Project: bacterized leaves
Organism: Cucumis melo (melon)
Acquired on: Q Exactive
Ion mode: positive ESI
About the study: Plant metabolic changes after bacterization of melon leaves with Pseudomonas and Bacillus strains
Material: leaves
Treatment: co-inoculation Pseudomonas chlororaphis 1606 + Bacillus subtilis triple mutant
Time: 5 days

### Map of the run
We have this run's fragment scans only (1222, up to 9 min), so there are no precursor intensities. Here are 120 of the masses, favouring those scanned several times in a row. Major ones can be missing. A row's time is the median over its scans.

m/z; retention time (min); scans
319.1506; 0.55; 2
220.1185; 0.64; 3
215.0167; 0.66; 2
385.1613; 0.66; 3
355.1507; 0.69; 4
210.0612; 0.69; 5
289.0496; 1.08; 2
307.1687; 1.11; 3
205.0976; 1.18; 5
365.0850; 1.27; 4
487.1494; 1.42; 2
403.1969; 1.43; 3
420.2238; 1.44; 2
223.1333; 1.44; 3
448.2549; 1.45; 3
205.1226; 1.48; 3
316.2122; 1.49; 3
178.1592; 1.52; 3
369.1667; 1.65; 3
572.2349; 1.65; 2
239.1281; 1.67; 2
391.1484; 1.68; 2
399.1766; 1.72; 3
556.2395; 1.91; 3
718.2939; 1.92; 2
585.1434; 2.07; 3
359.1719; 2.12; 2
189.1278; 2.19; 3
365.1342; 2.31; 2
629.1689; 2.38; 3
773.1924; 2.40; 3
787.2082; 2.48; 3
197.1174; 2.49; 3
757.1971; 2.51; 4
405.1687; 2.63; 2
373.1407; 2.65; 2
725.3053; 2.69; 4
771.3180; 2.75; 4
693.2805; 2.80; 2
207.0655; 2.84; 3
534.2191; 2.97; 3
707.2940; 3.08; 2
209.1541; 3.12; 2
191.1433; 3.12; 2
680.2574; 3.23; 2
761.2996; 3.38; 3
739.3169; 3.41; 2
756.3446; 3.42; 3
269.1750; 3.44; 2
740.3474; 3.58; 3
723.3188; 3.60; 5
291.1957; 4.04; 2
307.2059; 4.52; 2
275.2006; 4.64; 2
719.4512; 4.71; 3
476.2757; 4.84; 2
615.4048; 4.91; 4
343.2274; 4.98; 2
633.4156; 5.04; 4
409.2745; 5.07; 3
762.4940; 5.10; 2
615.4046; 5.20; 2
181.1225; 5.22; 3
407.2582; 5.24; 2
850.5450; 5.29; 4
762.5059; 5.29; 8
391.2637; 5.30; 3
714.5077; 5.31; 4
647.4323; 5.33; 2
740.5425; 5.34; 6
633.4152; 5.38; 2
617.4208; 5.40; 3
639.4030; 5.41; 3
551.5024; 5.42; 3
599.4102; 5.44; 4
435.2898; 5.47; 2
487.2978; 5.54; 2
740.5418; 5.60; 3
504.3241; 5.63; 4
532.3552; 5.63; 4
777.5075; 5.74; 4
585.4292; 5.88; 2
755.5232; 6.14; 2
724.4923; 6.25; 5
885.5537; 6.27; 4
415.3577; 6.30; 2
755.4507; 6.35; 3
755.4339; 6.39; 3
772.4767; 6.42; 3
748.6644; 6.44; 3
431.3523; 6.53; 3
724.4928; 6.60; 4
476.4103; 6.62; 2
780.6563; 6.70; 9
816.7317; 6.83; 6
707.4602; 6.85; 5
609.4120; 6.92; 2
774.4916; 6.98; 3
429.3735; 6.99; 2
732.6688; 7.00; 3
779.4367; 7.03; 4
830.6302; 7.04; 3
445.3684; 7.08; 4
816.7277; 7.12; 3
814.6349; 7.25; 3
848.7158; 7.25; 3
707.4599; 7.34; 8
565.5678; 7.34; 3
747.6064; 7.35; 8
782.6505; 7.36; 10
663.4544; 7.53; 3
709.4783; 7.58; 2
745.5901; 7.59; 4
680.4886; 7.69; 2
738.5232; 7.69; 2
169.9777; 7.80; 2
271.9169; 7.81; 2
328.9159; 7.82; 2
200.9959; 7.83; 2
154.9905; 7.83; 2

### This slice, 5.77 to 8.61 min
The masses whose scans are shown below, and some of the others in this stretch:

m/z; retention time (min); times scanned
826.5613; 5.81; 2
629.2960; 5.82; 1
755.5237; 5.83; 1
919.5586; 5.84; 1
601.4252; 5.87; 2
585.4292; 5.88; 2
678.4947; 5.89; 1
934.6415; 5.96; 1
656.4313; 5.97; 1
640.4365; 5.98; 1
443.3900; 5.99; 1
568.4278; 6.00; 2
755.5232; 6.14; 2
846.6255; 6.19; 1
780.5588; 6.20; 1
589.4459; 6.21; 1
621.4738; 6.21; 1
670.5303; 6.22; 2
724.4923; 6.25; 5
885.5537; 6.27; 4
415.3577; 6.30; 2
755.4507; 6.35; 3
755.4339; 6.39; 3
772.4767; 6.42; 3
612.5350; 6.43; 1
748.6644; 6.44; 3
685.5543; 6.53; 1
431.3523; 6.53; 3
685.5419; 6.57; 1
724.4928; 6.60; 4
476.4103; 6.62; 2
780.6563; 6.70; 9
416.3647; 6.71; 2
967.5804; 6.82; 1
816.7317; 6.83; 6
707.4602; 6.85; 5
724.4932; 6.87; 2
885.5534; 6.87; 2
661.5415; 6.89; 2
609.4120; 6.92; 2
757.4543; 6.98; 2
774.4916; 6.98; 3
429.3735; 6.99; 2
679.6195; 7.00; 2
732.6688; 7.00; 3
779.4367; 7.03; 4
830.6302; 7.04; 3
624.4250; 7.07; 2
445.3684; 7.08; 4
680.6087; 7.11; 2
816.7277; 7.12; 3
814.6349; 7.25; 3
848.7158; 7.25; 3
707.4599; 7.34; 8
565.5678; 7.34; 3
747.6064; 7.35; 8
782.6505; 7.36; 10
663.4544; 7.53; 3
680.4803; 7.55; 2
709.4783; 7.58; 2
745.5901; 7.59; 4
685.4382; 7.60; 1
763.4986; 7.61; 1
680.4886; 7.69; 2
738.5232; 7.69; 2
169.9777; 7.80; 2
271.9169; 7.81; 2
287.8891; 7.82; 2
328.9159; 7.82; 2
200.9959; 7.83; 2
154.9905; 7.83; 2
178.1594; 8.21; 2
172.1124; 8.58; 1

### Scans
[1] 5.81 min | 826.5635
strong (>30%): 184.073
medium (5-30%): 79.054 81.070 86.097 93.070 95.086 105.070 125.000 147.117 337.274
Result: Likely the lipid PS 39:4 (C45H80NO10P, [M+H]+). Estimated probability 0.71.
Annotated peaks: m/z 79.054 C6H7+ | m/z 81.070 C6H9+ | m/z 86.097 C5H12N+ | m/z 93.070 C7H9+ | m/z 95.086 C7H11+ | m/z 105.070 C8H9+ | m/z 125.000 C2H6O4P+ | m/z 147.117 C11H15+ | m/z 184.073 C5H15NO4P+ | m/z 337.274 C21H37O3+

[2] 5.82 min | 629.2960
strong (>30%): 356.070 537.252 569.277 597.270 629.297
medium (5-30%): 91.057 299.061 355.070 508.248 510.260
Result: Likely formula C35H40N4O7 ([M+H]+, ion C35H41N4O7+). A better scan would help confirm this. Estimated probability 0.72.
Candidates for C35H40N4O7 [M+H]+, with the chance of each: 9% CCc1c(C)c2[nH]c1=Cc1[nH]c(c(C(=O)OC)c1C)C(C(=O)C(=O)OC)=C1NC(=Cc3[nH]c(c(C)c3C)C=2)C(C)C1CCC(=O)O (in silico) | 7% COC(=O)CCC1c2nc(cc3[nH]c(cc4nc(cc5[nH]c(c2C(=O)C(=O)OC)c(C(=O)OC)c5C)C(C)C4C)c(C)c3C)C1C | 4% CCC1c2cc3[nH]c(c(CC(=O)OC)c4nc(cc5[nH]c(cc(n2)C1C)c(C(C)=O)c5C)C(C)C4CCC(=O)O)c(C(=O)O)c3C | 80% something else
Annotated peaks: m/z 355.070 C21H11N2O4+ | m/z 508.248 C33H34NO4+ loss of C2H7N3O3 | m/z 510.260 C28H36N3O6+ loss of C7H5NO | m/z 569.277 C33H37N4O5+ loss of C2H4O2 | m/z 597.270 C34H37N4O6+ loss of CH4O | m/z 629.297 precursor

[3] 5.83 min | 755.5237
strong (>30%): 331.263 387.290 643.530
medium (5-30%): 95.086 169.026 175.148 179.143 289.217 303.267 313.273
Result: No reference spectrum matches. Ranked ion formulas (unconfirmed): C42H76O9P+, score 0.54. The first would be C42H75O9P as [M+H]+. Assuming C42H76O9P+: peaks explained: 643.530 C41H71O5+, 387.290 C25H39O3+, 331.263 C22H35O2+, 313.273 C19H37O3+, 303.267 C21H35O+, 289.217 C19H29O2+, 179.143 C12H19O+, 175.148 C13H19+, 169.026 C4H10O5P+, 95.086 C7H11+.

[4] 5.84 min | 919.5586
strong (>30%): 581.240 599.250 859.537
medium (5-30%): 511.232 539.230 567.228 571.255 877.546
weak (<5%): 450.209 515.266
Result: Best ion formula, uncertain: C55H75N4O8+. Estimated probability 0.63.
Annotated peaks: m/z 539.230 C31H31N4O5+ | m/z 571.255 C32H35N4O6+ | m/z 581.240 C33H33N4O6+ | m/z 599.250 C33H35N4O7+ | m/z 859.537 C53H71N4O6+ loss of C2H4O2 | m/z 877.546 C53H73N4O7+ loss of C2H2O

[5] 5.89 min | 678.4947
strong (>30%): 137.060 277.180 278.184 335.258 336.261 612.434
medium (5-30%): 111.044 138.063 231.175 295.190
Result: Likely formula C39H64O8 ([M+NH4]+, ion C39H68NO8+). Estimated probability 0.78.
Annotated peaks: m/z 111.044 C6H7O2+ | m/z 137.060 C8H9O2+ | m/z 231.175 C16H23O+ | m/z 277.180 C17H25O3+ | m/z 295.190 C17H27O4+ | m/z 335.258 C21H35O3+

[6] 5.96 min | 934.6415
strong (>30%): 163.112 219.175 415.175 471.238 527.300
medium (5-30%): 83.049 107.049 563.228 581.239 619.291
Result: Likely CC(C)(C)c1cc(CCC(=O)OCC(CO)(COC(=O)CCc2cc(C(C)(C)C)c(O)c(C(C)(C)C)c2)COC(=O)CCc2cc(C(C)(C)C)c(O)c(C(C)(C)C)c2)cc(C(C)(C)C)c1O (C56H84O10, [M+NH4]+). Estimated probability 0.75.
Candidates for C56H84O10 [M+NH4]+, with the chance of each: 75% CC(C)(C)c1cc(CCC(=O)OCC(CO)(COC(=O)CCc2cc(C(C)(C)C)c(O)c(C(C)(C)C)c2)COC(=O)CCc2cc(C(C)(C)C)c(O)c(C(C)(C)C)c2)cc(C(C)(C)C)c1O | 25% something else
Annotated peaks: m/z 83.049 C5H7O+ | m/z 107.049 C7H7O+ hydroxybenzyl | m/z 163.112 C11H15O+ | m/z 219.175 C15H23O+ (piece *Cc1cc(C(C)(C)C)c(O)c(C(C)(C)C)c1) | m/z 415.175 C23H27O7+ | m/z 471.238 C27H35O7+ | m/z 527.300 C31H43O7+ | m/z 581.239 C32H37O10+

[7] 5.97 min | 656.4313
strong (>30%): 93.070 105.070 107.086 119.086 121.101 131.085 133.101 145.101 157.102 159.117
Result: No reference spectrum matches. Ranked ion formulas (unconfirmed): C42H58NO5+, score 0.47. Small ions: 159.117 C12H15+, 157.102 C12H13+, 145.101 C11H13+, 133.101 C10H13+, 131.085 C10H11+, 121.101 C9H13+, 119.086 C9H11+, 107.086 C8H11+, 105.070 C8H9+, 93.070 C7H9+.

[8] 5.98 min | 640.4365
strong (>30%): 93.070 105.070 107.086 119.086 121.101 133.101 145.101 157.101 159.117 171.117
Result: Best ion formula, uncertain: C42H58NO4+. Estimated probability 0.72.
Annotated peaks: m/z 93.070 C7H9+ | m/z 105.070 C8H9+ | m/z 107.086 C8H11+ | m/z 119.086 C9H11+ | m/z 121.101 C9H13+ | m/z 133.101 C10H13+ | m/z 145.101 C11H13+ | m/z 157.101 C12H13+ | m/z 159.117 C12H15+ | m/z 171.117 C13H15+

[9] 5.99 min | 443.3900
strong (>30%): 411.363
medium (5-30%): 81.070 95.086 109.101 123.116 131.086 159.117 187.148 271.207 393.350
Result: Best ion formula, uncertain: C30H51O2+. Estimated probability 0.87.
Candidates for C30H50O2 [M+H]+, with the chance of each: 11% CCC(CCC(C)C1CCC2C3=CCC4CC(OC)CCC4(C)C(=CCC21C)O3)C(C)C | 89% something else
Annotated peaks: m/z 81.070 C6H9+ | m/z 95.086 C7H11+ | m/z 109.101 C8H13+ | m/z 123.116 C9H15+ | m/z 131.086 C10H11+ | m/z 159.117 C12H15+ | m/z 187.148 C14H19+ | m/z 411.363 C29H47O+ loss of CH4O

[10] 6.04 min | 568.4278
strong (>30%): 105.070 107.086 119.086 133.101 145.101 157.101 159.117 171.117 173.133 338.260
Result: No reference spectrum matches. Ranked ion formulas (unconfirmed): C36H59NO2P+, score 0.11. Small ions: 173.133 C13H17+, 171.117 C13H15+, 159.117 C12H15+, 157.101 C12H13+, 145.101 C11H13+, 133.101 C10H13+, 119.086 C9H11+, 107.086 C8H11+, 105.070 C8H9+.

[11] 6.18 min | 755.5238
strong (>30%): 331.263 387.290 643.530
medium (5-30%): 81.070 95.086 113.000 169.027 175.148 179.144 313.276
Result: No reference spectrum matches. Ranked ion formulas (unconfirmed): C42H76O9P+, score 0.53. The first would be C42H75O9P as [M+H]+. Assuming C42H76O9P+: fragments: 643.530 C41H71O5+, 387.290 C25H39O3+, 331.263 C22H35O2+, 179.144 C12H19O+, 175.148 C13H19+, 169.027 C4H10O5P+, 113.000 CH6O4P+, 95.086 C7H11+, 81.070 C6H9+.

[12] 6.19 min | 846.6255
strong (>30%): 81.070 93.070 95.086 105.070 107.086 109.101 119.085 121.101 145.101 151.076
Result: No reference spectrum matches. No confident formula. Small ions: 145.101 C11H13+, 121.101 C9H13+, 119.085 C9H11+, 109.101 C8H13+, 107.086 C8H11+, 105.070 C8H9+, 95.086 C7H11+, 93.070 C7H9+, 81.070 C6H9+.

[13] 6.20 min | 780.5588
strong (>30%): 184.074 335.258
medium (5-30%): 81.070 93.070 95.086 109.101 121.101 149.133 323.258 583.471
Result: Likely formula C44H78NO8P ([M+H]+, ion C44H79NO8P+). Estimated probability 0.84. Class: Glycerophospholipids. A better scan would help confirm this.
Annotated peaks: m/z 81.070 C6H9+ | m/z 93.070 C7H9+ | m/z 95.086 C7H11+ | m/z 109.101 C8H13+ | m/z 121.101 C9H13+ | m/z 149.133 C11H17+ | m/z 184.074 C5H15NO4P+ | m/z 323.258 C20H35O3+ | m/z 335.258 C21H35O3+

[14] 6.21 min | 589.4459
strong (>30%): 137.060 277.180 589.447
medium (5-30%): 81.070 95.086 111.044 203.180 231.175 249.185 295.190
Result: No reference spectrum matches. Ranked ion formulas (unconfirmed): C36H61O6+, score 0.56. Assuming C36H61O6+: assigned ions: 295.190 C17H27O4+, 277.180 C17H25O3+, 249.185 C16H25O2+, 231.175 C16H23O+, 203.180 C15H23+, 137.060 C8H9O2+, 111.044 C6H7O2+, 95.086 C7H11+, 81.070 C6H9+.

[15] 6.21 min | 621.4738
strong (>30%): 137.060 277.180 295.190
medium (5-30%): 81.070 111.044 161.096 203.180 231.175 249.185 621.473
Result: Best ion formula, uncertain: C37H65O7+. Estimated probability 0.64.
Annotated peaks: m/z 81.070 C6H9+ | m/z 111.044 C6H7O2+ | m/z 137.060 C8H9O2+ | m/z 161.096 C11H13O+ | m/z 203.180 C15H23+ | m/z 231.175 C16H23O+ | m/z 249.185 C16H25O2+ | m/z 277.180 C17H25O3+ | m/z 295.190 C17H27O4+ | m/z 621.473 precursor

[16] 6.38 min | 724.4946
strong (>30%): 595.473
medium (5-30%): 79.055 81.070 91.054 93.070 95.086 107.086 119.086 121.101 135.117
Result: Best ion formula, uncertain: C40H71NO8P+. Estimated probability 0.86.
Annotated peaks: m/z 79.055 C6H7+ | m/z 81.070 C6H9+ | m/z 91.054 C7H7+ | m/z 93.070 C7H9+ | m/z 95.086 C7H11+ | m/z 107.086 C8H11+ | m/z 119.086 C9H11+ | m/z 121.101 C9H13+ | m/z 135.117 C10H15+

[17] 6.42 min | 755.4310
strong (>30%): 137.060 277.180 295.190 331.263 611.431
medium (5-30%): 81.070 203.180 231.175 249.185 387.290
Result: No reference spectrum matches. No confident formula. Small ions: 81.070 C6H9+.

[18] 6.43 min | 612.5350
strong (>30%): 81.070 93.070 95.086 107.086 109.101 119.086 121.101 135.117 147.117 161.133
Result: Best ion formula, uncertain: C40H70NO3+. Estimated probability 0.50.
Annotated peaks: m/z 81.070 C6H9+ | m/z 93.070 C7H9+ | m/z 95.086 C7H11+ | m/z 107.086 C8H11+ | m/z 109.101 C8H13+ | m/z 119.086 C9H11+ | m/z 121.101 C9H13+ | m/z 135.117 C10H15+ | m/z 147.117 C11H15+ | m/z 161.133 C12H17+

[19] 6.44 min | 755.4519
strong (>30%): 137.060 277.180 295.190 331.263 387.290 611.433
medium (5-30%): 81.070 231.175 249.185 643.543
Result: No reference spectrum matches. Ranked ion formulas (unconfirmed): C47H63O8+, score 0.37. Small ions: 81.070 C6H9+.

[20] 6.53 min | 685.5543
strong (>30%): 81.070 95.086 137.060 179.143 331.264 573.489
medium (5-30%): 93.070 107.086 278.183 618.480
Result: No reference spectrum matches. Ranked ion formulas (unconfirmed): C40H78O6P+, score 0.73. The first would be C40H77O6P as [M+H]+. Assuming C40H78O6P+: assigned ions: 331.264 C22H35O2+, 179.143 C12H19O+, 137.060 C8H9O2+, 107.086 C8H11+, 95.086 C7H11+, 93.070 C7H9+, 81.070 C6H9+.

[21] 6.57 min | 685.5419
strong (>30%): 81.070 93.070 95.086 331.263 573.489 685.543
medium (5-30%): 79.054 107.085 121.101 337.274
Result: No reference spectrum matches. Ranked ion formulas (unconfirmed): C43H73O6+, score 0.82. The first would be C43H72O6 as [M+H]+. Assuming C43H73O6+: peaks explained: 573.489 C37H65O4+, 337.274 C21H37O3+, 331.263 C22H35O2+, 121.101 C9H13+, 107.085 C8H11+, 95.086 C7H11+, 93.070 C7H9+, 81.070 C6H9+, 79.054 C6H7+.

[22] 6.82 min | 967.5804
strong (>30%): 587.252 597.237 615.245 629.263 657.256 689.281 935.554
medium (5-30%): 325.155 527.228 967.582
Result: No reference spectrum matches. No confident formula. Neutral losses: CH4O to 935.554.

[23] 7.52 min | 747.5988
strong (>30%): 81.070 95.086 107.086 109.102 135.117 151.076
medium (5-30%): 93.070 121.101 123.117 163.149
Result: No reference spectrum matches. Ranked ion formulas (unconfirmed): C42H83O10+, score 0.88; C41H84N2O7P+, score 0.09. The first would be C42H82O10 as [M+H]+. Assuming C42H83O10+: fragments: 163.149 C12H19+, 151.076 C9H11O2+, 135.117 C10H15+, 123.117 C9H15+, 121.101 C9H13+, 109.102 C8H13+, 107.086 C8H11+, 95.086 C7H11+, 93.070 C7H9+, 81.070 C6H9+.

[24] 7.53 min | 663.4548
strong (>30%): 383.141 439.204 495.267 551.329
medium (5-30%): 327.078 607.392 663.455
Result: Level 2: Tris(2,4-di-tert-butylphenyl)phosphate | C42H63O4P | [M+H]+ | c1cc(C(C)(C)C)cc(C(C)(C)C)c1OP(=O)(Oc1ccc(C(C)(C)C)cc1C(C)(C)C)Oc1ccc(C(C)(C)C)cc1C(C)(C)C. Compound class: Organic phosphoric acids and derivatives.
Annotated peaks: m/z 383.141 C22H24O4P+ | m/z 439.204 C26H32O4P+ | m/z 495.267 C30H40O4P+ loss of C12H24 | m/z 551.329 C34H48O4P+ loss of C8H16 | m/z 607.392 C38H56O4P+ loss of C4H8 | m/z 663.455 precursor

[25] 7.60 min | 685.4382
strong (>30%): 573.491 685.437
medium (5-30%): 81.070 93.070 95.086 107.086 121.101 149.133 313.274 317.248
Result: Comes out with scan 24, and together they fit one molecule, C42H63O4P, as [M+H]+ there and [M+Na]+ here. That would make the ion C42H63NaO4P+.
Annotated peaks: m/z 81.070 C6H9+ | m/z 93.070 C7H9+ | m/z 95.086 C7H11+ | m/z 107.086 C8H11+ | m/z 121.101 C9H13+ | m/z 149.133 C11H17+ | m/z 685.437 precursor

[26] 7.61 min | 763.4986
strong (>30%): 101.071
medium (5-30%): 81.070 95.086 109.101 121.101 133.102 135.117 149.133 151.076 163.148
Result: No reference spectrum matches. No confident formula. Small ions: 163.148 C12H19+, 149.133 C11H17+, 135.117 C10H15+, 133.102 C10H13+, 121.101 C9H13+, 109.101 C8H13+, 101.071 C4H9N2O+, 95.086 C7H11+, 81.070 C6H9+.

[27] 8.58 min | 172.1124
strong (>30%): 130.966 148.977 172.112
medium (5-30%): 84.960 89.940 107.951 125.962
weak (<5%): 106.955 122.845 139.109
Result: Reads as inorganic or metal-containing ion. Estimated probability 0.80.

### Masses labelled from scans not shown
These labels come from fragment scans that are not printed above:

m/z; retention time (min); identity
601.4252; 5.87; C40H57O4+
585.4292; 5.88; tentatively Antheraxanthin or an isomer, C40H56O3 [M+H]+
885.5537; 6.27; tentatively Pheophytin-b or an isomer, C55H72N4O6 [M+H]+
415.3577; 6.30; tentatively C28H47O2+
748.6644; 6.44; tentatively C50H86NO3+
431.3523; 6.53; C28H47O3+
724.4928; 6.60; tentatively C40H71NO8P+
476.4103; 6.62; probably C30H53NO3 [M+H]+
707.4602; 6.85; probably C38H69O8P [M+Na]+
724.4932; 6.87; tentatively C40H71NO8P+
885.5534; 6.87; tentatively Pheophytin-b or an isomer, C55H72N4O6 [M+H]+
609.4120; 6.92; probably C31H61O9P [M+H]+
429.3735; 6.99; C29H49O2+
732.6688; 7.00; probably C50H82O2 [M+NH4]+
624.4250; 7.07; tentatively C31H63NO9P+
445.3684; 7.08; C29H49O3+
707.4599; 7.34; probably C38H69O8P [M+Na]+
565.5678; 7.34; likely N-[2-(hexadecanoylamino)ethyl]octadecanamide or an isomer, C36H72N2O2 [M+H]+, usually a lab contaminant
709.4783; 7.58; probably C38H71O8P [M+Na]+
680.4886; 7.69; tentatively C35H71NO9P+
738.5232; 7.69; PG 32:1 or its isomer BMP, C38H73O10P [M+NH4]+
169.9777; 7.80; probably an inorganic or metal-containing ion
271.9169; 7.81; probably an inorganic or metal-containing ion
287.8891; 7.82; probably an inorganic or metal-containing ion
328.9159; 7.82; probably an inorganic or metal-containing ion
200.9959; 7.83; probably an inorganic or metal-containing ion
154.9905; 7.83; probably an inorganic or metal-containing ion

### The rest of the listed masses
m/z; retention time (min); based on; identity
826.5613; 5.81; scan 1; likely PS 39:4, C45H80NO10P [M+H]+
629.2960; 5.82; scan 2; probably C35H40N4O7 [M+H]+
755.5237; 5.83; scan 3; no label
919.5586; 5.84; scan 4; tentatively C55H75N4O8+
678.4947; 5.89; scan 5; probably C39H64O8 [M+NH4]+
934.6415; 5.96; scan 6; likely CC(C)(C)c1cc(CCC(=O)OCC(CO)(COC(=O)CCc2cc(C(C)(C)C)c(O)c(C(C)(C)C)c2)COC(=O)CCc2cc(C(C)(C)C)c(O)c(C(C)(C)C)c2)cc(C(C)(C)C)c1O, C56H84O10 [M+NH4]+, usually a lab contaminant
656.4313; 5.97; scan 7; no label
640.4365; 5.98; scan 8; tentatively C42H58NO4+
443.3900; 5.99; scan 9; tentatively C30H51O2+
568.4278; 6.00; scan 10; no label
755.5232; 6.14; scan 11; no label
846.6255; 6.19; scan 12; no label
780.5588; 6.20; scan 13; probably C44H78NO8P [M+H]+
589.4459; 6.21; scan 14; no label
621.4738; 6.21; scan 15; tentatively C37H65O7+
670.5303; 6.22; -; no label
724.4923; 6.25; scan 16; tentatively C40H71NO8P+
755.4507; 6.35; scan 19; no label
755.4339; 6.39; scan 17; no label
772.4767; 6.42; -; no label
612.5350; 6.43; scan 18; tentatively C40H70NO3+
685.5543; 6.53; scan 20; no label
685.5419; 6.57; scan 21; no label
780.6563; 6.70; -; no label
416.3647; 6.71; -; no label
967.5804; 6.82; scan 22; no label
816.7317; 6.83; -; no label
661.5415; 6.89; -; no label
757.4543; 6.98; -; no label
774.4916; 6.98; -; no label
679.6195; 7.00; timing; probably [M+H-2H2O]+ of the molecule that gives 732.6688 (C50H82O2)
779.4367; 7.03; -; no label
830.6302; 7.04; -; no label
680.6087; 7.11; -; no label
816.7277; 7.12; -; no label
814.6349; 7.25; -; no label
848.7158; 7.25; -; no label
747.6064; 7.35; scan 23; no label
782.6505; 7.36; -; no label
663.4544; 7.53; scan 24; putatively Tris(2,4-di-tert-butylphenyl)phosphate, C42H63O4P [M+H]+, usually a lab contaminant
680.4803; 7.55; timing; probably [M+NH4]+ of the molecule that gives 663.4544 (putatively Tris(2,4-di-tert-butylphenyl)phosphate), usually a lab contaminant
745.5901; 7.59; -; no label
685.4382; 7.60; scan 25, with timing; probably [M+Na]+ of the molecule that gives 663.4544 (putatively Tris(2,4-di-tert-butylphenyl)phosphate), usually a lab contaminant
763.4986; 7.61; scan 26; no label
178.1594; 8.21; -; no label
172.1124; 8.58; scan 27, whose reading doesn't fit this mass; no label

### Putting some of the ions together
- At 7.00 min, 2 masses probably come from one molecule, C50H82O2: 732.6688 [M+NH4]+ and 679.6195 [M+H-2H2O]+.
- At 7.53 min, 3 masses probably come from one molecule, putatively Tris(2,4-di-tert-butylphenyl)phosphate (C42H63O4P), usually a lab contaminant: 663.4544 [M+H]+, 685.4382 [M+Na]+ and 680.4803 [M+NH4]+.